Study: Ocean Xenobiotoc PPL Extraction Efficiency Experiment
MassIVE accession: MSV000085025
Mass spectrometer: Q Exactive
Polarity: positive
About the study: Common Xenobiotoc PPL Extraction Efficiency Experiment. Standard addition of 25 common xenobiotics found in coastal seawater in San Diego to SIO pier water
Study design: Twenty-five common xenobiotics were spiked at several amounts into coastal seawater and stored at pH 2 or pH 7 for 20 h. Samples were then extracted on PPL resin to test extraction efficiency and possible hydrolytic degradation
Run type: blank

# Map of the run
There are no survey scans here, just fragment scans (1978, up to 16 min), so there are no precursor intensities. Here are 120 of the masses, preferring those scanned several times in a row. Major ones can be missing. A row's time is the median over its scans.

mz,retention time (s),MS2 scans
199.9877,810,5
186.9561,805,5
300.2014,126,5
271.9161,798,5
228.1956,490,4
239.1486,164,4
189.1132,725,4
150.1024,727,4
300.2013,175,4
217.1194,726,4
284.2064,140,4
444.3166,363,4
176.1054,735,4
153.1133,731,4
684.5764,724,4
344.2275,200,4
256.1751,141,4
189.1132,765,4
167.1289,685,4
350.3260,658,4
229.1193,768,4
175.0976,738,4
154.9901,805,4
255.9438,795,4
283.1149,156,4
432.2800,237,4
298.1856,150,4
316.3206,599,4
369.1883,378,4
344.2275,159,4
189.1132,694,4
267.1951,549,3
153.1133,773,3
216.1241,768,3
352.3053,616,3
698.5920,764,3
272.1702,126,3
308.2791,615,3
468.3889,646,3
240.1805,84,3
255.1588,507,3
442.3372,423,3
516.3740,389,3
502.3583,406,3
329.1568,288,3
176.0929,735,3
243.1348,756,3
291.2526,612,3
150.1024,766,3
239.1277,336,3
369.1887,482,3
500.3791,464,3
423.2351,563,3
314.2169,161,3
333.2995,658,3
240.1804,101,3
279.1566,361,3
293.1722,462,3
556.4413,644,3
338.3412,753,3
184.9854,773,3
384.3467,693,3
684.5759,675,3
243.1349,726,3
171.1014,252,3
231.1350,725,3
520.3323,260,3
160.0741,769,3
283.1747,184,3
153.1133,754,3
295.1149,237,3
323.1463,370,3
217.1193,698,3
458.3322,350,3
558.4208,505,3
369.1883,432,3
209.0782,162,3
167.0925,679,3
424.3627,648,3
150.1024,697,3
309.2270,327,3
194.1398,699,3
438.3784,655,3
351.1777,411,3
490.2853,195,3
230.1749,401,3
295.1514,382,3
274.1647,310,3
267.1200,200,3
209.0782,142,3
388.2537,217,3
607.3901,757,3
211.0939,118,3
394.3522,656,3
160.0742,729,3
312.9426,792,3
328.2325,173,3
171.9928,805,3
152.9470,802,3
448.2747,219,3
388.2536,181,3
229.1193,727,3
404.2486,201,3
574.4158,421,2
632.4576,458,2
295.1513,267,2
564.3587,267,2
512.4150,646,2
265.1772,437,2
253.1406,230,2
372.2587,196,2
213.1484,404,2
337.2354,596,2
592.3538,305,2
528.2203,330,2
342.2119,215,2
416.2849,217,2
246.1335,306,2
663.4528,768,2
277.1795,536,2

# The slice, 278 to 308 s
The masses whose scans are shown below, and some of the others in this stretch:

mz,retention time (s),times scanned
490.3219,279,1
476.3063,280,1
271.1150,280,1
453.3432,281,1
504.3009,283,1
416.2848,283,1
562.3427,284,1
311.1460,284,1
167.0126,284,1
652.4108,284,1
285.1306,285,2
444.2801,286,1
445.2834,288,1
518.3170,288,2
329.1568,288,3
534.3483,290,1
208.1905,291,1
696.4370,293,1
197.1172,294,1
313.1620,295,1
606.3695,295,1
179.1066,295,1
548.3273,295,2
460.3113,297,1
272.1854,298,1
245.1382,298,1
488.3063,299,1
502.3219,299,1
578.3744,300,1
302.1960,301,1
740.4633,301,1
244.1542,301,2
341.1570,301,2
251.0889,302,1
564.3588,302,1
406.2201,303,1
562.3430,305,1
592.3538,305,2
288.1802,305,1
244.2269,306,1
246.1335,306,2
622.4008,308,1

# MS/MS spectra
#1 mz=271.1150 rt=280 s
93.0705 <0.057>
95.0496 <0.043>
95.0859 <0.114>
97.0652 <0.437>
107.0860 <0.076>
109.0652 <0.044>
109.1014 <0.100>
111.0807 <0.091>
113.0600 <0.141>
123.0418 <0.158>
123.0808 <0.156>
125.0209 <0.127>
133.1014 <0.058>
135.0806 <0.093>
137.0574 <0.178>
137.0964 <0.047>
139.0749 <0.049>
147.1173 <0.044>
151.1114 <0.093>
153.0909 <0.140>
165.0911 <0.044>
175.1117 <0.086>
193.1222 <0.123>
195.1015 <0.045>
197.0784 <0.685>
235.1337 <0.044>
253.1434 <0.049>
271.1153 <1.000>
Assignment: C11H20NaO6+; most likely C11H20O6 as [M+Na]+. No structure assigned. Estimated probability 0.75.
Peak assignments: m/z 271.1153 C11H20NaO6+ precursor; m/z 197.0784 C8H14NaO4+ loss of C3H6O2; m/z 195.1015 C11H15O3+; m/z 165.0911 C10H13O2+; m/z 153.0909 C9H13O2+; m/z 151.1114 C10H15O+; m/z 139.0749 C8H11O2+; m/z 137.0964 C9H13O+; m/z 137.0574 C6H10NaO2+ loss of C5H10O4; m/z 135.0806 C9H11O+; m/z 133.1014 C10H13+; m/z 125.0209 C4H6NaO3+ loss of C7H14O3; m/z 123.0418 C5H8NaO2+ loss of C6H12O4; m/z 113.0600 C6H9O2+ loss of C5H11NaO4; m/z 111.0807 C7H11O+ loss of C4H9NaO5; m/z 109.1014 C8H13+ loss of C3H7NaO6; m/z 109.0652 C7H9O+; m/z 107.0860 C8H11+; m/z 97.0652 C6H9O+ loss of C5H11NaO5; m/z 95.0859 C7H11+ loss of C4H9NaO6; m/z 95.0496 C6H7O+; m/z 93.0705 C7H9+

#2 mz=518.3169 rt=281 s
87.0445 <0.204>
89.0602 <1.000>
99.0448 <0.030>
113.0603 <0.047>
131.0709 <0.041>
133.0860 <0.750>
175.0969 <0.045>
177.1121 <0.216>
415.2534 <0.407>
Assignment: C22H48NO12+; most likely C22H44O12 as [M+NH4]+. No structure assigned. Estimated probability 0.85.
Peak assignments: m/z 415.2534 C18H39O10+ loss of C4H9NO2; m/z 177.1121 C8H17O4+; m/z 175.0969 C8H15O4+; m/z 133.0860 C6H13O3+; m/z 131.0709 C6H11O3+; m/z 113.0603 C6H9O2+; m/z 89.0602 C4H9O2+; m/z 87.0445 C4H7O2+
Possible structures (probability): COC(=O)CCOCCOCCOCCOCCOCCOCCOCCOCCOCCO as [M+NH4]+ 0.23; NOCCOCCOCCOCCOCCOCCOCCOCCOCCOCCOCCO as [M+H]+ 0.22; other 0.55

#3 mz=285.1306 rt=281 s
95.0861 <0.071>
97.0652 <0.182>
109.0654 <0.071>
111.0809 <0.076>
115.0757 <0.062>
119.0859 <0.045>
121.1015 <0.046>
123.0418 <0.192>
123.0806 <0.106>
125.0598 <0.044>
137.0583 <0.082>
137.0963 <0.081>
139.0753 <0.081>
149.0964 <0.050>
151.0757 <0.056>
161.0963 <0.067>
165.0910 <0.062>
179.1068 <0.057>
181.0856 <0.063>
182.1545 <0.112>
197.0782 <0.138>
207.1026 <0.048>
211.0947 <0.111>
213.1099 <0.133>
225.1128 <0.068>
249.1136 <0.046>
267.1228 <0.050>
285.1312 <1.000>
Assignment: Ion formula probably C12H22NaO6+. Estimated probability 0.71.
Peak assignments: m/z 285.1312 C12H22NaO6+ precursor; m/z 225.1128 C12H17O4+; m/z 213.1099 C9H18NaO4+ loss of C3H4O2; m/z 211.0947 C9H16NaO4+ loss of C3H6O2; m/z 207.1026 C12H15O3+; m/z 197.0782 C8H14NaO4+ loss of C4H8O2; m/z 181.0856 C10H13O3+; m/z 179.1068 C11H15O2+; m/z 165.0910 C10H13O2+; m/z 161.0963 C11H13O+; m/z 151.0757 C9H11O2+; m/z 149.0964 C10H13O+; m/z 139.0753 C8H11O2+; m/z 137.0963 C9H13O+; m/z 137.0583 C6H10NaO2+ loss of C6H12O4; m/z 125.0598 C7H9O2+; m/z 123.0418 C5H8NaO2+ loss of C7H14O4; m/z 121.1015 C9H13+; m/z 119.0859 C9H11+; m/z 115.0757 C6H11O2+ loss of C6H11NaO4; m/z 111.0809 C7H11O+ loss of C5H11NaO5; m/z 109.0654 C7H9O+; m/z 97.0652 C6H9O+ loss of C6H13NaO5; m/z 95.0861 C7H11+ loss of C5H11NaO6

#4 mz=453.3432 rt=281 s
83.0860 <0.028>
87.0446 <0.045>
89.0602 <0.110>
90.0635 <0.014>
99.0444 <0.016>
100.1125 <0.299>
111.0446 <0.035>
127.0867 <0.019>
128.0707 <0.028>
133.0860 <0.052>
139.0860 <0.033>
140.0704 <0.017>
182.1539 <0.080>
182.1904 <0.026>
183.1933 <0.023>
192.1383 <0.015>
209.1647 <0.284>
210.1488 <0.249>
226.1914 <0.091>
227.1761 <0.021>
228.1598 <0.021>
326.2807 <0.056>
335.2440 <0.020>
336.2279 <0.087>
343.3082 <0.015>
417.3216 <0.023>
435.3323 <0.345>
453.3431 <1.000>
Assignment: The ion is C24H45N4O4+. Estimated probability 1.00. Class: Lactams.
Peak assignments: m/z 453.3431 C24H45N4O4+ precursor; m/z 343.3082 C18H39N4O2+ loss of C6H6O2; m/z 336.2279 C18H30N3O3+ loss of C6H15NO; m/z 335.2440 C18H31N4O2+ loss of C6H14O2; m/z 326.2807 C18H36N3O2+ loss of C6H9NO2; m/z 228.1598 C12H22NO3+; m/z 227.1761 C12H23N2O2+; m/z 226.1914 C12H24N3O+; m/z 210.1488 C12H20NO2+; m/z 209.1647 C12H21N2O+; m/z 192.1383 C12H18NO+; m/z 182.1904 C12H24N+; m/z 182.1539 C11H20NO+; m/z 140.0704 C7H10NO2+; m/z 139.0860 C7H11N2O+; m/z 128.0707 C6H10NO2+; m/z 127.0867 C6H11N2O+; m/z 111.0446 C6H7O2+; m/z 100.1125 C6H14N+; m/z 99.0444 C5H7O2+; m/z 87.0446 C4H7O2+; m/z 83.0860 C6H11+

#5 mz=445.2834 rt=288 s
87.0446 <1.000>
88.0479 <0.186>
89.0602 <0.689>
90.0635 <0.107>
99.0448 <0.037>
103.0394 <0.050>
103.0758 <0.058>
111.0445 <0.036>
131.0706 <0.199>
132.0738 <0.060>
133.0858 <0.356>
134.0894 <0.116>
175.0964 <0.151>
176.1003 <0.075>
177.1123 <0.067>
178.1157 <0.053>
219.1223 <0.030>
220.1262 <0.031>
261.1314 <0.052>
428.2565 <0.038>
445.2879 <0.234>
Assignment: C19H42NO10+; most likely C19H38O10 as [M+NH4]+. No structure assigned. What was isolated is the M+1 isotope of that ion. Estimated probability 0.83.

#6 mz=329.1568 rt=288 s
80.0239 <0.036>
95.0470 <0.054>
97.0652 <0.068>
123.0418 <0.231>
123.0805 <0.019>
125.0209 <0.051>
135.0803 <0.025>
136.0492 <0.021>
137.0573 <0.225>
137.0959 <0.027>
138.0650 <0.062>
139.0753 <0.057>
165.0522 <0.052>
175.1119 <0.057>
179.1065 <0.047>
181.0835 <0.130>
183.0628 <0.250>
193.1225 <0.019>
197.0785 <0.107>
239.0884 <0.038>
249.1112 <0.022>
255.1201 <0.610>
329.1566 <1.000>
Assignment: C14H26NaO7+; most likely C14H26O7 as [M+Na]+. No structure assigned. Estimated probability 0.81.
Peak assignments: m/z 329.1566 C14H26NaO7+ precursor; m/z 255.1201 C11H20NaO5+ loss of C3H6O2; m/z 197.0785 C8H14NaO4+ loss of C6H12O3; m/z 183.0628 C7H12NaO4+ loss of C7H14O3; m/z 181.0835 C8H14NaO3+ loss of C6H12O4; m/z 179.1065 C11H15O2+; m/z 175.1119 C12H15O+; m/z 165.0522 C7H10NaO3+ loss of C7H16O4; m/z 139.0753 C8H11O2+; m/z 137.0959 C9H13O+; m/z 137.0573 C6H10NaO2+ loss of C8H16O5; m/z 135.0803 C9H11O+; m/z 125.0209 C4H6NaO3+; m/z 123.0418 C5H8NaO2+; m/z 97.0652 C6H9O+; m/z 95.0470 C4H8NaO+

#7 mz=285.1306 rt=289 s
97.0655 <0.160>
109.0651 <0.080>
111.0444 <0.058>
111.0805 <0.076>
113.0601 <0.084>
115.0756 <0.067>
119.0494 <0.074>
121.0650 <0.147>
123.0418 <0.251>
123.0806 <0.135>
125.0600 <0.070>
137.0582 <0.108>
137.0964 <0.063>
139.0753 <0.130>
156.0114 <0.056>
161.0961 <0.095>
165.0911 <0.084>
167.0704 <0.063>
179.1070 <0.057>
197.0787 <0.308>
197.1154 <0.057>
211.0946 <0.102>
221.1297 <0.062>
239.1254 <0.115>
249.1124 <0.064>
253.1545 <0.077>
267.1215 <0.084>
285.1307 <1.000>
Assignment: Ion formula probably C12H22NaO6+. This scan alone may not settle the call. Estimated probability 0.65.
Peak assignments: m/z 285.1307 C12H22NaO6+ precursor; m/z 267.1215 C12H20NaO5+ loss of H2O; m/z 239.1254 C11H20NaO4+ loss of CH2O2; m/z 211.0946 C9H16NaO4+ loss of C3H6O2; m/z 197.1154 C9H18NaO3+ loss of C3H4O3; m/z 197.0787 C8H14NaO4+ loss of C4H8O2; m/z 179.1070 C11H15O2+; m/z 167.0704 C9H11O3+; m/z 165.0911 C10H13O2+; m/z 161.0961 C11H13O+; m/z 139.0753 C8H11O2+; m/z 137.0964 C9H13O+; m/z 137.0582 C6H10NaO2+ loss of C6H12O4; m/z 125.0600 C7H9O2+; m/z 123.0418 C5H8NaO2+ loss of C7H14O4; m/z 121.0650 C8H9O+; m/z 119.0494 C8H7O+; m/z 115.0756 C6H11O2+ loss of C6H11NaO4; m/z 113.0601 C6H9O2+ loss of C6H13NaO4; m/z 111.0805 C7H11O+ loss of C5H11NaO5; m/z 111.0444 C6H7O2+; m/z 109.0651 C7H9O+; m/z 97.0655 C6H9O+ loss of C6H13NaO5

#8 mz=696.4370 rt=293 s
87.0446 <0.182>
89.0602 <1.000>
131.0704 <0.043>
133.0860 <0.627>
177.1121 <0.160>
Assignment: Likely HO-PEG15-OH, OCCOCCOCCOCCOCCOCCOCCOCCOCCOCCOCCOCCOCCOCCOCCO (C30H62O16, [M+NH4]+). Estimated probability 0.89. Class: Organooxygen compounds.
Peak assignments: m/z 177.1121 C8H17O4+ from *CCOCCOCCOCCO; m/z 133.0860 C6H13O3+ from *CCOCCOCCO; m/z 131.0704 C6H11O3+; m/z 89.0602 C4H9O2+ from *CCOCCO; m/z 87.0446 C4H7O2+
Possible structures for C30H62O16 [M+NH4]+ (probability): HO-PEG15-OH, OCCOCCOCCOCCOCCOCCOCCOCCOCCOCCOCCOCCOCCOCCOCCO 0.89; other 0.11

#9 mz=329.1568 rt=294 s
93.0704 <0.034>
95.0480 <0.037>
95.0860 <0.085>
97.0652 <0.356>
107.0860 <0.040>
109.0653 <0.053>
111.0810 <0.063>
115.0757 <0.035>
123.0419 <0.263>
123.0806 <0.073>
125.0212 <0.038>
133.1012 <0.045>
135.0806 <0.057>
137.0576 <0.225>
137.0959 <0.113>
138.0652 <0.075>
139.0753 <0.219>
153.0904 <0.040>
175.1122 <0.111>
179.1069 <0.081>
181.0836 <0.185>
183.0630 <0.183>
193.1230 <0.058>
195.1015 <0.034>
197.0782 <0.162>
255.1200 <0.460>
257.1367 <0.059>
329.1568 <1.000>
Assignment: Ion formula probably C14H26NaO7+. Estimated probability 0.75.
Peak assignments: m/z 329.1568 C14H26NaO7+ precursor; m/z 257.1367 C11H22NaO5+ loss of C3H4O2; m/z 255.1200 C11H20NaO5+ loss of C3H6O2; m/z 197.0782 C8H14NaO4+ loss of C6H12O3; m/z 195.1015 C11H15O3+; m/z 193.1230 C12H17O2+; m/z 183.0630 C7H12NaO4+ loss of C7H14O3; m/z 181.0836 C8H14NaO3+ loss of C6H12O4; m/z 179.1069 C11H15O2+; m/z 175.1122 C12H15O+; m/z 139.0753 C8H11O2+; m/z 137.0959 C9H13O+; m/z 137.0576 C6H10NaO2+ loss of C8H16O5; m/z 135.0806 C9H11O+; m/z 133.1012 C10H13+; m/z 125.0212 C4H6NaO3+; m/z 123.0419 C5H8NaO2+; m/z 115.0757 C6H11O2+; m/z 111.0810 C7H11O+; m/z 109.0653 C7H9O+; m/z 107.0860 C8H11+; m/z 97.0652 C6H9O+; m/z 95.0860 C7H11+; m/z 93.0704 C7H9+

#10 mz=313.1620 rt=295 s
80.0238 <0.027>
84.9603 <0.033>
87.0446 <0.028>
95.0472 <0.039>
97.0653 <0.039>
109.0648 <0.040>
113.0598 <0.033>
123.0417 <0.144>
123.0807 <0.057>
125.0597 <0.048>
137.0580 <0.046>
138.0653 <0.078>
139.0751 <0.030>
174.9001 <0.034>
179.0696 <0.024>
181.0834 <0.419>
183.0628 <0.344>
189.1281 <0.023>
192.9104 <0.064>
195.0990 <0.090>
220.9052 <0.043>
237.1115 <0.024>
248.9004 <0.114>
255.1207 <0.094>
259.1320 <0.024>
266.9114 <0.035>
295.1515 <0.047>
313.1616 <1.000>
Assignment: C14H26NaO6+; most likely C14H26O6 as [M+Na]+. No structure assigned. Estimated probability 0.71.
Peak assignments: m/z 313.1616 C14H26NaO6+ precursor; m/z 295.1515 C14H24NaO5+ loss of H2O; m/z 255.1207 C11H20NaO5+ loss of C3H6O; m/z 195.0990 C9H16NaO3+ loss of C5H10O3; m/z 189.1281 C13H17O+; m/z 183.0628 C7H12NaO4+ loss of C7H14O2; m/z 181.0834 C8H14NaO3+ loss of C6H12O3; m/z 139.0751 C8H11O2+; m/z 137.0580 C6H10NaO2+ loss of C8H16O4; m/z 125.0597 C7H9O2+; m/z 123.0417 C5H8NaO2+ loss of C9H18O4; m/z 113.0598 C6H9O2+; m/z 109.0648 C7H9O+; m/z 97.0653 C6H9O+; m/z 95.0472 C4H8NaO+; m/z 87.0446 C4H7O2+

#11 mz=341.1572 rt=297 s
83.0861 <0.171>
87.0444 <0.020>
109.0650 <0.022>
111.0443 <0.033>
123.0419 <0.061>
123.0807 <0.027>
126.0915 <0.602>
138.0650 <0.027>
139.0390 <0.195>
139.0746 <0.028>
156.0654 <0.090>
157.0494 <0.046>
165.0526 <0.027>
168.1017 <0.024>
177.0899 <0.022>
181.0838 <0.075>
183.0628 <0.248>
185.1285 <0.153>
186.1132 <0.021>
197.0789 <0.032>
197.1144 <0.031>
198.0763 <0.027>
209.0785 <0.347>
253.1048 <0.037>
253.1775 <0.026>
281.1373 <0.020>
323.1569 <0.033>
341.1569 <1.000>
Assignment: Ion formula probably C15H26NaO7+. This scan alone may not settle the call. Estimated probability 0.74.
Peak assignments: m/z 341.1569 C15H26NaO7+ precursor; m/z 253.1775 C13H26NaO3+ loss of C2O4; m/z 253.1048 C11H18NaO5+ loss of C4H8O2; m/z 209.0785 C9H14NaO4+ loss of C6H12O3; m/z 197.1144 C9H18NaO3+ loss of C6H8O4; m/z 197.0789 C8H14NaO4+ loss of C7H12O3; m/z 183.0628 C7H12NaO4+ loss of C8H14O3; m/z 181.0838 C8H14NaO3+ loss of C7H12O4; m/z 165.0526 C7H10NaO3+ loss of C8H16O4; m/z 157.0494 C7H9O4+ loss of C8H17NaO3; m/z 139.0390 C7H7O3+; m/z 123.0419 C5H8NaO2+; m/z 111.0443 C6H7O2+; m/z 83.0861 C6H11+

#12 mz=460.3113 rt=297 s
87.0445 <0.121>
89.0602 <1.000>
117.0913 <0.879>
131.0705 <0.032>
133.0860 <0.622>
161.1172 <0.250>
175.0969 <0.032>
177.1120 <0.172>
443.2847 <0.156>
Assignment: Likely PEG-10EO, CCOCCOCCOCCOCCOCCOCCOCCOCCOCCO (C20H42O10, [M+NH4]+). Estimated probability 0.73.
Peak assignments: m/z 443.2847 C20H43O10+ loss of NH3; m/z 177.1120 C8H17O4+; m/z 161.1172 C8H17O3+ from *CCOCCOCCOCC; m/z 133.0860 C6H13O3+; m/z 117.0913 C6H13O2+ from *CCOCCOCC; m/z 89.0602 C4H9O2+; m/z 87.0445 C4H7O2+
Possible structures for C20H42O10 [M+NH4]+ (probability): PEG-10EO, CCOCCOCCOCCOCCOCCOCCOCCOCCOCCO 0.73; other 0.27

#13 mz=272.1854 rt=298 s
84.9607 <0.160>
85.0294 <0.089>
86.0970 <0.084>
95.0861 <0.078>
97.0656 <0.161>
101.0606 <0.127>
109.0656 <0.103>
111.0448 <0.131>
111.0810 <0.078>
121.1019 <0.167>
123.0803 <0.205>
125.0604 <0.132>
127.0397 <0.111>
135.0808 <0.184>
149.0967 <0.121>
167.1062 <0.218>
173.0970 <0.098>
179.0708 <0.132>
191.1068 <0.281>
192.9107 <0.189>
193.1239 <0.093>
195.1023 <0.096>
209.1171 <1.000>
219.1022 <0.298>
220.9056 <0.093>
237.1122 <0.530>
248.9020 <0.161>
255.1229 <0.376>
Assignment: C14H26NO4+; most likely C14H22O4 as [M+NH4]+. No structure assigned. Estimated probability 0.73.
Peak assignments: m/z 209.1171 C12H17O3+; m/z 195.1023 C11H15O3+; m/z 191.1068 C12H15O2+; m/z 173.0970 C12H13O+; m/z 167.1062 C10H15O2+ loss of C4H11NO2; m/z 149.0967 C10H13O+; m/z 135.0808 C9H11O+; m/z 127.0397 C6H7O3+ loss of C8H19NO; m/z 125.0604 C7H9O2+ loss of C7H17NO2; m/z 121.1019 C9H13+ loss of C5H13NO4; m/z 111.0810 C7H11O+ loss of C7H15NO3; m/z 111.0448 C6H7O2+ loss of C8H19NO2; m/z 109.0656 C7H9O+ loss of C7H17NO3; m/z 101.0606 C5H9O2+ loss of C9H17NO2; m/z 97.0656 C6H9O+ loss of C8H17NO3; m/z 95.0861 C7H11+ loss of C7H15NO4; m/z 85.0294 C4H5O2+ loss of C10H21NO2

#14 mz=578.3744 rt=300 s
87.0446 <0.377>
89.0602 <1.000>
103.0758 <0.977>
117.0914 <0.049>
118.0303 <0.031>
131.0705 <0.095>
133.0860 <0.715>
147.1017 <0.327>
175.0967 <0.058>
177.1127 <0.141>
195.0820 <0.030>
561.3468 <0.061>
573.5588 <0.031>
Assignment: Likely COCCOCCOCCOCCOCCOCCOCCOCCOCCOCCOCCOCCO (C25H52O13, [M+NH4]+). Estimated probability 0.70. Class: Organooxygen compounds.
Peak assignments: m/z 177.1127 C8H17O4+; m/z 175.0967 C8H15O4+; m/z 147.1017 C7H15O3+ from *CCOCCOCCOC; m/z 133.0860 C6H13O3+; m/z 131.0705 C6H11O3+; m/z 117.0914 C6H13O2+; m/z 103.0758 C5H11O2+ from *CCOCCOC; m/z 89.0602 C4H9O2+; m/z 87.0446 C4H7O2+
Possible structures for C25H52O13 [M+NH4]+ (probability): COCCOCCOCCOCCOCCOCCOCCOCCOCCOCCOCCOCCO 0.70; other 0.30

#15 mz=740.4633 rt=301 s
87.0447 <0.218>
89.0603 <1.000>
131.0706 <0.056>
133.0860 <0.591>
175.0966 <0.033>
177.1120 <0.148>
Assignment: Likely HO-PEG16-OH, OCCOCCOCCOCCOCCOCCOCCOCCOCCOCCOCCOCCOCCOCCOCCOCCO (C32H66O17, [M+NH4]+). Estimated probability 0.83.
Peak assignments: m/z 177.1120 C8H17O4+ from *CCOCCOCCOCCO; m/z 133.0860 C6H13O3+ from *CCOCCOCCO; m/z 131.0706 C6H11O3+; m/z 89.0603 C4H9O2+ from *CCOCCO; m/z 87.0447 C4H7O2+
Possible structures for C32H66O17 [M+NH4]+ (probability): HO-PEG16-OH, OCCOCCOCCOCCOCCOCCOCCOCCOCCOCCOCCOCCOCCOCCOCCOCCO 0.83; other 0.17

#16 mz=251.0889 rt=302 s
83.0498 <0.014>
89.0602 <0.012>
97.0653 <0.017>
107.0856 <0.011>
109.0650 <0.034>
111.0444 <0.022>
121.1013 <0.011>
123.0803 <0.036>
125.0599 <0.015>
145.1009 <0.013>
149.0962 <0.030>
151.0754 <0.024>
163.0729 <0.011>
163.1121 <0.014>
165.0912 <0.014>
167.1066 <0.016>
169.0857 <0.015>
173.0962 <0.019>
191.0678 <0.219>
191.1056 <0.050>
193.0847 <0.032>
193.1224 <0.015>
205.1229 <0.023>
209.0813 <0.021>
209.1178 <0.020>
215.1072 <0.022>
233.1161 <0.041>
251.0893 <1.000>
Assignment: C11H16NaO5+; most likely C11H16O5 as [M+Na]+. No structure assigned. Estimated probability 0.78.
Peak assignments: m/z 251.0893 C11H16NaO5+ precursor; m/z 209.0813 C11H13O4+; m/z 193.0847 C9H14NaO3+ loss of C2H2O2; m/z 191.0678 C9H12NaO3+ loss of C2H4O2; m/z 169.0857 C9H13O3+ loss of C2H3NaO2; m/z 167.1066 C10H15O2+ loss of CHNaO3; m/z 165.0912 C10H13O2+ loss of CH3NaO3; m/z 163.0729 C8H12NaO2+ loss of C3H4O3; m/z 151.0754 C9H11O2+ loss of C2H5NaO3; m/z 149.0962 C10H13O+ loss of CH3NaO4; m/z 125.0599 C7H9O2+ loss of C4H7NaO3; m/z 121.1013 C9H13+ loss of C2H3NaO5; m/z 111.0444 C6H7O2+ loss of C5H9NaO3; m/z 109.0650 C7H9O+ loss of C4H7NaO4; m/z 107.0856 C8H11+ loss of C3H5NaO5; m/z 97.0653 C6H9O+ loss of C5H7NaO4; m/z 89.0602 C4H9O2+ loss of C7H7NaO3; m/z 83.0498 C5H7O+ loss of C6H9NaO4

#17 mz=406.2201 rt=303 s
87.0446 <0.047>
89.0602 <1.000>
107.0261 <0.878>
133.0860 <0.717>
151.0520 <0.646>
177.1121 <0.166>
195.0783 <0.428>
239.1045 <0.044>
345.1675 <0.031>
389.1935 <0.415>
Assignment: Tentatively OCCOCCOCCOCCOCCOCCOCCOCCCl (C16H33ClO8, [M+NH4]+). Estimated probability 0.68. Class: Organooxygen compounds.
Peak assignments: m/z 389.1935 C16H34ClO8+ loss of NH3; m/z 195.0783 C8H16ClO3+; m/z 177.1121 C8H17O4+; m/z 151.0520 C6H12ClO2+; m/z 133.0860 C6H13O3+; m/z 107.0261 C4H8ClO+; m/z 89.0602 C4H9O2+; m/z 87.0446 C4H7O2+
Possible structures for C16H33ClO8 [M+NH4]+ (probability): OCCOCCOCCOCCOCCOCCOCCOCCCl 0.68; other 0.32

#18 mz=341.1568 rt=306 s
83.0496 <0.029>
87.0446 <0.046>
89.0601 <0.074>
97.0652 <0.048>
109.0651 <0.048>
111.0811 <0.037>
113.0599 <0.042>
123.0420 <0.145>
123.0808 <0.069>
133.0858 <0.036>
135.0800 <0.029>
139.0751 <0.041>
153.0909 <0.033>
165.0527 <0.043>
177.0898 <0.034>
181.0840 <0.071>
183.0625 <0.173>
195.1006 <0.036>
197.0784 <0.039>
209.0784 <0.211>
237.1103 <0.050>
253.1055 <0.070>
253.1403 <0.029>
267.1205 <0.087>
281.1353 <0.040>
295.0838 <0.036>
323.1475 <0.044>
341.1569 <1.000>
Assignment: Ion formula probably C15H26NaO7+. Estimated probability 0.76.
Peak assignments: m/z 341.1569 C15H26NaO7+ precursor; m/z 323.1475 C15H24NaO6+ loss of H2O; m/z 267.1205 C12H20NaO5+ loss of C3H6O2; m/z 253.1055 C11H18NaO5+ loss of C4H8O2; m/z 237.1103 C11H18NaO4+ loss of C4H8O3; m/z 209.0784 C9H14NaO4+ loss of C6H12O3; m/z 197.0784 C8H14NaO4+ loss of C7H12O3; m/z 195.1006 C9H16NaO3+ loss of C6H10O4; m/z 183.0625 C7H12NaO4+ loss of C8H14O3; m/z 181.0840 C8H14NaO3+ loss of C7H12O4; m/z 177.0898 C9H14NaO2+ loss of C6H12O5; m/z 165.0527 C7H10NaO3+ loss of C8H16O4; m/z 153.0909 C9H13O2+ loss of C6H13NaO5; m/z 139.0751 C8H11O2+; m/z 135.0800 C9H11O+; m/z 133.0858 C6H13O3+; m/z 123.0420 C5H8NaO2+; m/z 113.0599 C6H9O2+; m/z 111.0811 C7H11O+; m/z 109.0651 C7H9O+; m/z 97.0652 C6H9O+; m/z 89.0601 C4H9O2+; m/z 87.0446 C4H7O2+; m/z 83.0496 C5H7O+

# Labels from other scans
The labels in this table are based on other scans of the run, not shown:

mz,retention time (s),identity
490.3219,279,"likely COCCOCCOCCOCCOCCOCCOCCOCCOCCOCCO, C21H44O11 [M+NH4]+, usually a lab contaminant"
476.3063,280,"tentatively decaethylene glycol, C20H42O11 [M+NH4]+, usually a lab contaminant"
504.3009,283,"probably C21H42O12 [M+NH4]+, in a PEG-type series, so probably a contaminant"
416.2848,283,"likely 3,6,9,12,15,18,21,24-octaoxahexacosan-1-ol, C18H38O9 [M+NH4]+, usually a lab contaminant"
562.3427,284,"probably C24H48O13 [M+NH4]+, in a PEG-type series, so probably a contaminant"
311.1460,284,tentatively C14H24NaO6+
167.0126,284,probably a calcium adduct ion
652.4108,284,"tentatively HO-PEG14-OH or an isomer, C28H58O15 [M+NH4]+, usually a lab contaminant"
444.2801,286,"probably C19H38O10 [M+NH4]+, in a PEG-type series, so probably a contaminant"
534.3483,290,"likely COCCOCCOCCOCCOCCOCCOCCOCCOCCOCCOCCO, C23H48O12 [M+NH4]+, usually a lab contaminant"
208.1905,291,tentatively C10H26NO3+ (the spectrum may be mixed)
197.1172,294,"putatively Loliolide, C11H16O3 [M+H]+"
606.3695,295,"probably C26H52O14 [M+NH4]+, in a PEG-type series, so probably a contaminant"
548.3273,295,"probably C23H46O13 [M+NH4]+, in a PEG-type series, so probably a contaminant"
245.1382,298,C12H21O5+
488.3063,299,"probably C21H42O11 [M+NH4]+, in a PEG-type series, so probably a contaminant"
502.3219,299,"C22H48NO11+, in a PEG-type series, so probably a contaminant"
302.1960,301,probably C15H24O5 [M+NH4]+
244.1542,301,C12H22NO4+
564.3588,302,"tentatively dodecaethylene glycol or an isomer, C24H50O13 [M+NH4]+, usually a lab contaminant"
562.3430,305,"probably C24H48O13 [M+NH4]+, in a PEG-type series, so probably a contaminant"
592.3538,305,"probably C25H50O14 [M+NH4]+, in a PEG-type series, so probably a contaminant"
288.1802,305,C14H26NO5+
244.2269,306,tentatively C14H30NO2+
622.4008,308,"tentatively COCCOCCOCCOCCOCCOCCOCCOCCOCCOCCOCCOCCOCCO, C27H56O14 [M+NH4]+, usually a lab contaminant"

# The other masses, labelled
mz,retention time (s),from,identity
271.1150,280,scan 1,probably C11H20O6 [M+Na]+
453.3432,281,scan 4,C24H45N4O4+
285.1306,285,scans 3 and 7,tentatively C12H22NaO6+
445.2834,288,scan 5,perhaps an isotope peak of C19H42NO10+
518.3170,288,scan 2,"probably C22H44O12 [M+NH4]+, in a PEG-type series, so probably a contaminant"
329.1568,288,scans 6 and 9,probably C14H26O7 [M+Na]+
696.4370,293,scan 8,"likely HO-PEG15-OH, C30H62O16 [M+NH4]+, usually a lab contaminant"
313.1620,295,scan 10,probably C14H26O6 [M+Na]+
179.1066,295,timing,probably [M+H-H2O]+ of the molecule that gives 197.1172 (putatively Loliolide)
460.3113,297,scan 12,"likely PEG-10EO, C20H42O10 [M+NH4]+, usually a lab contaminant"
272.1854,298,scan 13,probably C14H22O4 [M+NH4]+
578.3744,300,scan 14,"likely COCCOCCOCCOCCOCCOCCOCCOCCOCCOCCOCCOCCO, C25H52O13 [M+NH4]+, usually a lab contaminant"
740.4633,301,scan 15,"likely HO-PEG16-OH, C32H66O17 [M+NH4]+, usually a lab contaminant"
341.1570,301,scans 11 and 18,tentatively C15H26NaO7+
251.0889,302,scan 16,probably C11H16O5 [M+Na]+
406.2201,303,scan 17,"tentatively OCCOCCOCCOCCOCCOCCOCCOCCCl, C16H33ClO8 [M+NH4]+, usually a lab contaminant"
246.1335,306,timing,probably [M+NH4]+ of the molecule that gives 251.0889 (C11H16O5)

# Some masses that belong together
- At 294 s, 2 masses probably come from one molecule, putatively Loliolide (C11H16O3): 197.1172 [M+H]+ and 179.1066 [M+H-H2O]+.
- At 302 s, 2 masses probably come from one molecule, C11H16O5: 251.0889 [M+Na]+ and 246.1335 [M+NH4]+.